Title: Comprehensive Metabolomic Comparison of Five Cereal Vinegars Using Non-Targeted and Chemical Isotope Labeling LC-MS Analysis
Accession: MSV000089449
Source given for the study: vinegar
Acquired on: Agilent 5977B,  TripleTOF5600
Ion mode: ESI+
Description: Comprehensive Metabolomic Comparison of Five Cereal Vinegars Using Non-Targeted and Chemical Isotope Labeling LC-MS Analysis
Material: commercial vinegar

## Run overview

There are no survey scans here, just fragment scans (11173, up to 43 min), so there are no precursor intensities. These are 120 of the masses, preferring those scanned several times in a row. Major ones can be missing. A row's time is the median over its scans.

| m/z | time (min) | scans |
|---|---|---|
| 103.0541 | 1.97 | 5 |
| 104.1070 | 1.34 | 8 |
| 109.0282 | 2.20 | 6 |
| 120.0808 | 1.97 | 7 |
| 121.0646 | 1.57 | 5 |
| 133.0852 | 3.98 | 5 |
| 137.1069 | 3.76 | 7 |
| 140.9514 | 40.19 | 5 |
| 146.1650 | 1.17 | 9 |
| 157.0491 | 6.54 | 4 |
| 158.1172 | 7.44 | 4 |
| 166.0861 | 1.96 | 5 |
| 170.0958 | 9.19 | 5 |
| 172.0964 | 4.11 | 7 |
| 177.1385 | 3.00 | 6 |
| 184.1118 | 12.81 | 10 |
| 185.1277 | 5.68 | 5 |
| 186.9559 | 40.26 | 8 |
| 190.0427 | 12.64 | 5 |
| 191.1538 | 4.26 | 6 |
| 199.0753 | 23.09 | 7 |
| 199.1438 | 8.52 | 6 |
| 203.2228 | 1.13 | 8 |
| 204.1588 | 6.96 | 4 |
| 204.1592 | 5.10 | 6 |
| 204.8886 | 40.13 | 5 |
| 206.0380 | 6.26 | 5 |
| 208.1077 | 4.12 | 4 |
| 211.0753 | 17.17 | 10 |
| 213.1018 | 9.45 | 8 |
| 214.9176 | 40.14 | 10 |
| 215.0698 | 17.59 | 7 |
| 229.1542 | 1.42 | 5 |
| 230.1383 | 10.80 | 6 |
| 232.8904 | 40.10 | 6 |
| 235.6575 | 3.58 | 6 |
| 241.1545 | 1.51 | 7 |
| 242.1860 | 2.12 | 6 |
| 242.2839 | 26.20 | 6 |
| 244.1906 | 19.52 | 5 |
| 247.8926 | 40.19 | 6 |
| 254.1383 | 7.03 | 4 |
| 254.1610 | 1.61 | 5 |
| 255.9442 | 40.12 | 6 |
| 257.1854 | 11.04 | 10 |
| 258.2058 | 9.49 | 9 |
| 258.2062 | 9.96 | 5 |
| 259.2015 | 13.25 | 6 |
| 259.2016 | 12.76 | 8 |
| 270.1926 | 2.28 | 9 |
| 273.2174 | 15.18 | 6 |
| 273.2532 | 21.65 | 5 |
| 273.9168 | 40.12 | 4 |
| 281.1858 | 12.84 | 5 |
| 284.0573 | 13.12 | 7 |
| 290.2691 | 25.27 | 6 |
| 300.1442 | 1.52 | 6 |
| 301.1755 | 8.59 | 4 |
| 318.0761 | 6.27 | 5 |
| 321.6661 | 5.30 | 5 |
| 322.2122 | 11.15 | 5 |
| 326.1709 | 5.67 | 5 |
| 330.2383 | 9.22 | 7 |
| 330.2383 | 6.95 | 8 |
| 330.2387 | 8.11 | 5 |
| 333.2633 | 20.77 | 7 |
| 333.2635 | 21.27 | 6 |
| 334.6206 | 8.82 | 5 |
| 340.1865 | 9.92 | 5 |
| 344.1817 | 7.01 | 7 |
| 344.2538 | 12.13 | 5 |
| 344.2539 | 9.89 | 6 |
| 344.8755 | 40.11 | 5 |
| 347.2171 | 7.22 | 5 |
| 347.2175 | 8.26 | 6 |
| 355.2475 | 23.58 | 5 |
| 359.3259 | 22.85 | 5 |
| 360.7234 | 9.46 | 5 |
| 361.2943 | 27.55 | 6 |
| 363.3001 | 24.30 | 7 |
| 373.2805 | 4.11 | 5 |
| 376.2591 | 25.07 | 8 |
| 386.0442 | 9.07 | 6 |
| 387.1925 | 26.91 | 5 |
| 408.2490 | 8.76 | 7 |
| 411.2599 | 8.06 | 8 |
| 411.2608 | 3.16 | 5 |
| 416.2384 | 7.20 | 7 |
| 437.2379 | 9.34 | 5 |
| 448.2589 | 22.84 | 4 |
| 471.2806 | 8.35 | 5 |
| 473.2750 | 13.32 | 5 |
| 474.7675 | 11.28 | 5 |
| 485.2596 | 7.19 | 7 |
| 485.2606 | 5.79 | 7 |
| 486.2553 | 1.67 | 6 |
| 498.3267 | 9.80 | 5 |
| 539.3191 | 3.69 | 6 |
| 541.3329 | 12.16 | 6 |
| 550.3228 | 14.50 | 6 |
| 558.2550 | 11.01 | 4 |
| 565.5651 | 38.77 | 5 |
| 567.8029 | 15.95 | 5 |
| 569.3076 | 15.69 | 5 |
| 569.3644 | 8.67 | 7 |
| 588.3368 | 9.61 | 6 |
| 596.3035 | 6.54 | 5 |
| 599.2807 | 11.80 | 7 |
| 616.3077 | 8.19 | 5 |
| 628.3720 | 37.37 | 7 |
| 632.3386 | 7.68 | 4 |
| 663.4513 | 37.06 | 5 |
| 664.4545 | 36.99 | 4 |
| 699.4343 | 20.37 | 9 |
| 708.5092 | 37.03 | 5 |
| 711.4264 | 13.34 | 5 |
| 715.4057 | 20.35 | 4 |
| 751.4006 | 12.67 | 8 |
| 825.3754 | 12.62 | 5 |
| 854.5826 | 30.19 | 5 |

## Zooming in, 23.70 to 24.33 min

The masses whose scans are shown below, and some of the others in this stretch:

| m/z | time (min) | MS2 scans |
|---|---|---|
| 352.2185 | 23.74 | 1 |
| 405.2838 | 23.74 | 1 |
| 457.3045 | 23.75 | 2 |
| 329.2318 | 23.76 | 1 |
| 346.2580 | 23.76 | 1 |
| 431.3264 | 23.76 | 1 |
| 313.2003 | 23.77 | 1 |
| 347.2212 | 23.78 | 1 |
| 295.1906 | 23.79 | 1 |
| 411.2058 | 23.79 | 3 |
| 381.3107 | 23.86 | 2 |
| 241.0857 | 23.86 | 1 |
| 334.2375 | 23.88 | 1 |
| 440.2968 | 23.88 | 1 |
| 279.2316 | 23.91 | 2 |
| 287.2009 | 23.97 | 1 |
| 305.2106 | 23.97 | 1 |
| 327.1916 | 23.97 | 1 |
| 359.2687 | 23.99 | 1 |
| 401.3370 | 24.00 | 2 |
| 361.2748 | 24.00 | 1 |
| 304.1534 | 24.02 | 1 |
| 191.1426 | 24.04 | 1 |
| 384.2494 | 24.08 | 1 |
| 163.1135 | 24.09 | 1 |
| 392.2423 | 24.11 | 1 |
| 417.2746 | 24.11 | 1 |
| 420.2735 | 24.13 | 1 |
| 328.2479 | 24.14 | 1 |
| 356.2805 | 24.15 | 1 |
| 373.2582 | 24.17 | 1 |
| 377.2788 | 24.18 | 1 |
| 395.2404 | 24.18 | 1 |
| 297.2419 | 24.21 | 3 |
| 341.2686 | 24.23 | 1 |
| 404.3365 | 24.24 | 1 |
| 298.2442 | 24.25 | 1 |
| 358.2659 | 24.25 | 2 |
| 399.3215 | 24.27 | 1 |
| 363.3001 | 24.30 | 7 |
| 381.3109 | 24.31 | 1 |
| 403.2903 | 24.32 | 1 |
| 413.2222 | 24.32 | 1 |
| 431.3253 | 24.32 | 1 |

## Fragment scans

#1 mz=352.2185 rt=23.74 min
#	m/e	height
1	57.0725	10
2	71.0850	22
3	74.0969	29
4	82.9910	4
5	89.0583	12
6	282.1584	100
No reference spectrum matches. No formula scored well. Fragments with one fitting formula: 74.0969 C4H12N+, 71.0850 C5H11+.

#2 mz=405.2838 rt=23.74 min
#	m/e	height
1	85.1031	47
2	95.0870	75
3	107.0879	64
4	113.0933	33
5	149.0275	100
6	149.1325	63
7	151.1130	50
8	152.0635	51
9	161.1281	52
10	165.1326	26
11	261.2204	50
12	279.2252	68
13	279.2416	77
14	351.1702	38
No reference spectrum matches. No formula scored well. Fragments with one fitting formula: 151.1130 C10H15O+, 149.1325 C11H17+.

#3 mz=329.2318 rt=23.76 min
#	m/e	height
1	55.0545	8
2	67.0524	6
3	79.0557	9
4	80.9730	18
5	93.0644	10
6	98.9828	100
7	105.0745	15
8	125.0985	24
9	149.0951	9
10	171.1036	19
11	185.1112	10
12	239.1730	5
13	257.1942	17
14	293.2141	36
Best ion formula, uncertain: C18H33O5+. Another ion of the same compound would help confirm this. Some main peaks are unassigned, so the spectrum may be mixed.

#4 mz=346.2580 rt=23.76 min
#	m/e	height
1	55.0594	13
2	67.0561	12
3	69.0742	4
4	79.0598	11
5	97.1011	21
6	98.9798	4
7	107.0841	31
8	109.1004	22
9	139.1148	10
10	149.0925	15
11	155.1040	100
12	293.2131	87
Best ion formula, uncertain: C18H36NO5+.

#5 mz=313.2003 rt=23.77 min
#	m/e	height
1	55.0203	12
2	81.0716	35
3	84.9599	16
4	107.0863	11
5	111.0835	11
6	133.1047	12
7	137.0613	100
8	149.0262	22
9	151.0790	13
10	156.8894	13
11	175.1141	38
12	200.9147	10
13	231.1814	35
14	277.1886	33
Best ion formula, uncertain: C17H29O5+. Some main peaks are unassigned, so the spectrum may be mixed.

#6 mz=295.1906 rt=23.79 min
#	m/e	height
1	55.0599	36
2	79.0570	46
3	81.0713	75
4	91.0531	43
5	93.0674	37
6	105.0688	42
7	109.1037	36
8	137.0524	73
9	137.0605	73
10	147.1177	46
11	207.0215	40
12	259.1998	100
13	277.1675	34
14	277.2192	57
Best ion formula, uncertain: C17H27O4+. Some main peaks are unassigned, so the spectrum may be mixed.

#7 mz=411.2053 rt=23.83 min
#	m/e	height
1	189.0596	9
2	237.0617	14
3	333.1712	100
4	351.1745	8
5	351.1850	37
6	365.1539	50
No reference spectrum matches. Tentative formulas, best first: C19H31N4O4S+, score 0.10. Precursor loses C2H4O2 to 351.1850.

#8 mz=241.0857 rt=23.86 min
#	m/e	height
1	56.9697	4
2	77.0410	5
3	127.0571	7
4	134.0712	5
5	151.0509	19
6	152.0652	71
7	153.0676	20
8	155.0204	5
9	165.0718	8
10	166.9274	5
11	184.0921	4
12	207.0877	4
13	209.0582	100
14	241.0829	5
Best ion formula, uncertain: C15H13O3+. This spectrum alone may not be enough to confirm it. Some main peaks are unassigned, so the spectrum may be mixed.

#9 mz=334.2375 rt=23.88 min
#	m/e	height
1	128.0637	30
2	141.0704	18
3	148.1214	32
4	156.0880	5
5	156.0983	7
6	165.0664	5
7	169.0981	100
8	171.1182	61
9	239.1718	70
Best ion formula, uncertain: C20H32NO3+. Some main peaks are unassigned, so the spectrum may be mixed.

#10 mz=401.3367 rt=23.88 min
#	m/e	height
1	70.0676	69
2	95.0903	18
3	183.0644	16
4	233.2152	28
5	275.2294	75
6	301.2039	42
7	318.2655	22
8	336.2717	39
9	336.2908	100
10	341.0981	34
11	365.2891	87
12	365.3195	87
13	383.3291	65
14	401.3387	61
Best ion formula, uncertain: C22H45N2O4+. This spectrum alone may not be enough to confirm it.

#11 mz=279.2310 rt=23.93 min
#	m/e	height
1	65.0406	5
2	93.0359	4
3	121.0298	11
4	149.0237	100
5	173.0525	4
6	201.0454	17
Best ion formula, uncertain: C18H31O2+. This spectrum alone may not be enough to confirm it. Some main peaks are unassigned, so the spectrum may be mixed.

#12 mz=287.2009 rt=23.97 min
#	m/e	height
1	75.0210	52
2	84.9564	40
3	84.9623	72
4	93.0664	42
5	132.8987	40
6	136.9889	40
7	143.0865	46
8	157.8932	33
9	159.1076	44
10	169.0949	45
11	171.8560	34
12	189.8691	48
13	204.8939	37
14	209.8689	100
Best ion formula, uncertain: C19H27O2+. Another ion of the same compound would help confirm this. Some main peaks are unassigned, so the spectrum may be mixed.

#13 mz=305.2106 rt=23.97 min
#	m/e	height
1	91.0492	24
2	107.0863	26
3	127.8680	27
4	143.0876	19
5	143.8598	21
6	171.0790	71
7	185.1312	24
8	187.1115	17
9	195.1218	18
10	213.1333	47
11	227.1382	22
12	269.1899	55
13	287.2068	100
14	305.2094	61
Best ion formula, uncertain: C19H29O3+. Some main peaks are unassigned, so the spectrum may be mixed.

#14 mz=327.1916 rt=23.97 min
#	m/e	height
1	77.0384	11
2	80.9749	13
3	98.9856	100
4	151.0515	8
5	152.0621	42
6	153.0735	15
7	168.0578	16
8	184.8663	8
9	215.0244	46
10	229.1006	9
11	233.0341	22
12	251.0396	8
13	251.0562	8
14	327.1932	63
Best ion formula, uncertain: C19H28NaO3+.

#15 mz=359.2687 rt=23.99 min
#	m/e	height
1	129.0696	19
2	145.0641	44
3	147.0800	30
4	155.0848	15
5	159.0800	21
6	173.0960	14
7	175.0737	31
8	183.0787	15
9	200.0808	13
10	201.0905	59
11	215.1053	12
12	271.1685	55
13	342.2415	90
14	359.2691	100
Best ion formula, uncertain: C22H35N2O2+. Confidence 0.61.
Assigned peaks: m/z 359.2691 C22H35N2O2+ precursor | m/z 342.2415 C22H32NO2+ loss of NH3 | m/z 271.1685 C18H23O2+ loss of C4H12N2 | m/z 215.1053 C14H15O2+ | m/z 201.0905 C13H13O2+ | m/z 173.0960 C12H13O+ | m/z 159.0800 C11H11O+ | m/z 155.0848 C12H11+ | m/z 147.0800 C10H11O+ | m/z 145.0641 C10H9O+ | m/z 129.0696 C10H9+

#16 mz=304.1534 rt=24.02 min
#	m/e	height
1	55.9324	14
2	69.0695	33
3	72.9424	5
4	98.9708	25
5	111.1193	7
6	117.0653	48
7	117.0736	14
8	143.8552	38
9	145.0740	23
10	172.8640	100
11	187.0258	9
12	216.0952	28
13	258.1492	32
Best ion formula, uncertain: C17H22NO4+. Some main peaks are unassigned, so the spectrum may be mixed.

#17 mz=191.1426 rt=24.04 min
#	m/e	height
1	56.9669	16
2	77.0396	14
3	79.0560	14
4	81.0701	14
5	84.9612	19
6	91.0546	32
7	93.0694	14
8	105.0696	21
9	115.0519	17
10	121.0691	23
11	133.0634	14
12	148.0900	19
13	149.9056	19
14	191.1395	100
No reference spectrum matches. No formula scored well. Fragments with one fitting formula: 105.0696 C8H9+, 93.0694 C7H9+, 91.0546 C7H7+, 81.0701 C6H9+, 77.0396 C6H5+. Often a marker: 91.0546 (benzyl or tropylium); isomers are possible.

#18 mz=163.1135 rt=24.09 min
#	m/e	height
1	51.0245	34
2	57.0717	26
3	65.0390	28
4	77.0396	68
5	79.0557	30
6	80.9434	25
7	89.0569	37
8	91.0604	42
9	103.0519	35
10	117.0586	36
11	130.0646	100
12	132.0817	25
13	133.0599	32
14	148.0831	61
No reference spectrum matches. No formula scored well. Fragments with one fitting formula: 77.0396 C6H5+, 65.0390 C5H5+.

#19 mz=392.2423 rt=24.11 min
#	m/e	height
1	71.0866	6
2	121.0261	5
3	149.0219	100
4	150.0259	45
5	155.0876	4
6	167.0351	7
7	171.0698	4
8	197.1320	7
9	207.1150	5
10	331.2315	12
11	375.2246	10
Best ion formula, uncertain: C22H34NO5+. This spectrum alone may not be enough to confirm it.

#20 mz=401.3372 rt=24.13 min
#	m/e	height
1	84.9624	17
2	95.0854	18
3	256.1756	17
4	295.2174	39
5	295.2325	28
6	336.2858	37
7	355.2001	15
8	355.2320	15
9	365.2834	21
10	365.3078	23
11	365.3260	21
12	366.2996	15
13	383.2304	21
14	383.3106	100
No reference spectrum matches. No formula scored well. Precursor loses H2O + NH3 to 366.2996. Fragments with one fitting formula: 95.0854 C7H11+.

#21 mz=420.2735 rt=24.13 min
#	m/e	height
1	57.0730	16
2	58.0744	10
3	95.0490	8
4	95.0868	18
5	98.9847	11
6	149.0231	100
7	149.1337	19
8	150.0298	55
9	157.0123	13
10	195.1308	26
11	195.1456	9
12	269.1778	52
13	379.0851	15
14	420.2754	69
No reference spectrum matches. No formula scored well. Fragments with one fitting formula: 149.1337 C11H17+, 95.0868 C7H11+.

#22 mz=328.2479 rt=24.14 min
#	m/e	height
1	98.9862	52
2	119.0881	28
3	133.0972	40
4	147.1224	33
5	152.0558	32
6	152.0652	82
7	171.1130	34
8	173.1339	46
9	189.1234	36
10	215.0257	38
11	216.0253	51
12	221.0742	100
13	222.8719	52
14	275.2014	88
Best ion formula, uncertain: C18H34NO4+.

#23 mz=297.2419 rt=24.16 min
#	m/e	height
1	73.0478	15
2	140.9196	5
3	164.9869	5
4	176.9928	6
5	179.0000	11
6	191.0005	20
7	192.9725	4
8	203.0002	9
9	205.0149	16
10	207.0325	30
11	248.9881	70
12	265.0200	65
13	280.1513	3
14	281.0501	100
Likely siloxane background ion. Confidence 0.95.

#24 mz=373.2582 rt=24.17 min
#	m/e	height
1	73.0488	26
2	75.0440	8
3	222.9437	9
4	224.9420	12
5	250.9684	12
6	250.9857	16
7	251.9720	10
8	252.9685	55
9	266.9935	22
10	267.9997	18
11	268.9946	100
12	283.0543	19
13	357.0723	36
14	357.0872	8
Best ion formula, uncertain: C20H37O6+. Another ion of the same compound would help confirm this. Some main peaks are unassigned, so the spectrum may be mixed.

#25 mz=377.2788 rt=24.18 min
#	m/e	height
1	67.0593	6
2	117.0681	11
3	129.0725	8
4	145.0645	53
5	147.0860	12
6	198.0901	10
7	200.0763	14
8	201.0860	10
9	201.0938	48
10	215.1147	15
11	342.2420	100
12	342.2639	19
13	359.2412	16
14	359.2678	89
Best ion formula, uncertain: C22H37N2O3+. Confidence 0.78.
Assigned peaks: m/z 359.2678 C22H35N2O2+ loss of H2O | m/z 342.2420 C22H32NO2+ loss of H2O + NH3 | m/z 145.0645 C10H9O+

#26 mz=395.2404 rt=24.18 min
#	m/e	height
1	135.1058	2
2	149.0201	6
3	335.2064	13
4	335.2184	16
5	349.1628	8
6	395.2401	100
Best ion formula, uncertain: C20H36NaO6+.

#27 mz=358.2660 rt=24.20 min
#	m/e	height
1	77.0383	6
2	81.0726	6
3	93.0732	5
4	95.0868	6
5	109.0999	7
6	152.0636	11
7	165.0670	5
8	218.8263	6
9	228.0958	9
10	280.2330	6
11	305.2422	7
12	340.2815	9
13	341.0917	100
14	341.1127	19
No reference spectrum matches. No formula scored well. Fragments with one fitting formula: 95.0868 C7H11+, 77.0383 C6H5+.

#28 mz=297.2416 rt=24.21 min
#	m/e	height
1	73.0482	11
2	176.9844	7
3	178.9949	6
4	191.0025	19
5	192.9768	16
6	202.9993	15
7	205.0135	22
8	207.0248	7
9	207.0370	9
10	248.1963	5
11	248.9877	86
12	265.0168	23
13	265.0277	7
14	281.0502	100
Likely siloxane background ion. Confidence 0.95.

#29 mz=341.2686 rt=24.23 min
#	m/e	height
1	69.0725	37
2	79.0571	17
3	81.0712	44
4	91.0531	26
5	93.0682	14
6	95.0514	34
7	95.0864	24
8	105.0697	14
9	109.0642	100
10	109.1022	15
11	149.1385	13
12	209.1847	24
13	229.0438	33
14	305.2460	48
The ion is C20H37O4+. Confidence 0.97.
Assigned peaks: m/z 305.2460 C20H33O2+ loss of 2 H2O | m/z 109.1022 C8H13+ | m/z 109.0642 C7H9O+ | m/z 105.0697 C8H9+ | m/z 95.0864 C7H11+ | m/z 91.0531 C7H7+ | m/z 81.0712 C6H9+

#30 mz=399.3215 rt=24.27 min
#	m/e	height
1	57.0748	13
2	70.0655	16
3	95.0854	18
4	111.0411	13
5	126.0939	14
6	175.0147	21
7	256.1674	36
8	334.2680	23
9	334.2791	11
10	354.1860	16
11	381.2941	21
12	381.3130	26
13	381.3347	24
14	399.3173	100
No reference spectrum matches. No formula scored well. Precursor loses H2O to 381.3130. Fragments with one fitting formula: 95.0854 C7H11+, 70.0655 C4H8N+. Often a marker: 70.0655 (proline immonium); isomers are possible.

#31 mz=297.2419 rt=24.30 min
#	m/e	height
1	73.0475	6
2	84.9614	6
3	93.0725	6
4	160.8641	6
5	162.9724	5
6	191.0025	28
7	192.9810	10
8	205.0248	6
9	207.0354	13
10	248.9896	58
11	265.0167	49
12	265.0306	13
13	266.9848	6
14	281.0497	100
Likely siloxane background ion. Confidence 0.95.

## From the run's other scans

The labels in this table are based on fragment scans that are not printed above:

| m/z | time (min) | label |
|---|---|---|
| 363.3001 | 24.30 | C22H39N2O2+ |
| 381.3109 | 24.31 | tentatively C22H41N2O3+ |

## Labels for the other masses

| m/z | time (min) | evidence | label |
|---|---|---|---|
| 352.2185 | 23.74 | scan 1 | no label |
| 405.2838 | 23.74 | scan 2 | no label |
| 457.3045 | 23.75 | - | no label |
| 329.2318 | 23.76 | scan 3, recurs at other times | tentatively C18H33O5+ (the spectrum may be mixed) (perhaps background, or a peak's tail) |
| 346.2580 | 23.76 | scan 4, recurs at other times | tentatively C18H36NO5+ (perhaps background, or a peak's tail) |
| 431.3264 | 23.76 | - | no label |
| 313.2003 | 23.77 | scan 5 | tentatively C17H29O5+ (the spectrum may be mixed) |
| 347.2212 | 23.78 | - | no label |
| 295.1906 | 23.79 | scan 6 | tentatively C17H27O4+ (the spectrum may be mixed) |
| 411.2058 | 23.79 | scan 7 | no label |
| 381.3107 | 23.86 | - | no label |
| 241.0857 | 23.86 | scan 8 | tentatively C15H13O3+ (the spectrum may be mixed) |
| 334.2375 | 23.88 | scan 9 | tentatively C20H32NO3+ (the spectrum may be mixed) |
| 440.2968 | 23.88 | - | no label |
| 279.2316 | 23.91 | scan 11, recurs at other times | tentatively C18H31O2+ (the spectrum may be mixed) (perhaps background, or a peak's tail) |
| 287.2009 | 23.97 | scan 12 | tentatively C19H27O2+ (the spectrum may be mixed) |
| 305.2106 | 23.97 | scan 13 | tentatively C19H29O3+ (the spectrum may be mixed) |
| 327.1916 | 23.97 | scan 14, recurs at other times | tentatively C19H28NaO3+ (perhaps background, or a peak's tail) |
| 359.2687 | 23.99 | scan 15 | tentatively C22H35N2O2+ |
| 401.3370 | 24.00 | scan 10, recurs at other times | tentatively C22H45N2O4+ (perhaps background, or a peak's tail) |
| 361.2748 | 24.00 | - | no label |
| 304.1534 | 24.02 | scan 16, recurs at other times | tentatively C17H22NO4+ (the spectrum may be mixed) (perhaps background, or a peak's tail) |
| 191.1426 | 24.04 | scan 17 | no label |
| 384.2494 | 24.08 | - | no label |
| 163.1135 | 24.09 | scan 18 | no label |
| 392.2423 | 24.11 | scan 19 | tentatively C22H34NO5+ |
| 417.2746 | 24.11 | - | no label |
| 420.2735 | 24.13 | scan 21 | no label |
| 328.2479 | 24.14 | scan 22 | tentatively C18H34NO4+ |
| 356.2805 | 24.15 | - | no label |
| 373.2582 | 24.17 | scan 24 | tentatively C20H37O6+ (the spectrum may be mixed) |
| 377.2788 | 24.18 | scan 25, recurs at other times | tentatively C22H37N2O3+ (perhaps background, or a peak's tail) |
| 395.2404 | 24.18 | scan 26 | tentatively C20H36NaO6+ |
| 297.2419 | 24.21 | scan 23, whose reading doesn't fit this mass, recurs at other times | no label (perhaps background, or a peak's tail) |
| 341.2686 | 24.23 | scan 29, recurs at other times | C20H37O4+ (perhaps background, or a peak's tail) |
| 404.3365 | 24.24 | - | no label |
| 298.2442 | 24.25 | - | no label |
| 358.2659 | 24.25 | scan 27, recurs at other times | no label (perhaps background, or a peak's tail) |
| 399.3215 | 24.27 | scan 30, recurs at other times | no label (perhaps background, or a peak's tail) |
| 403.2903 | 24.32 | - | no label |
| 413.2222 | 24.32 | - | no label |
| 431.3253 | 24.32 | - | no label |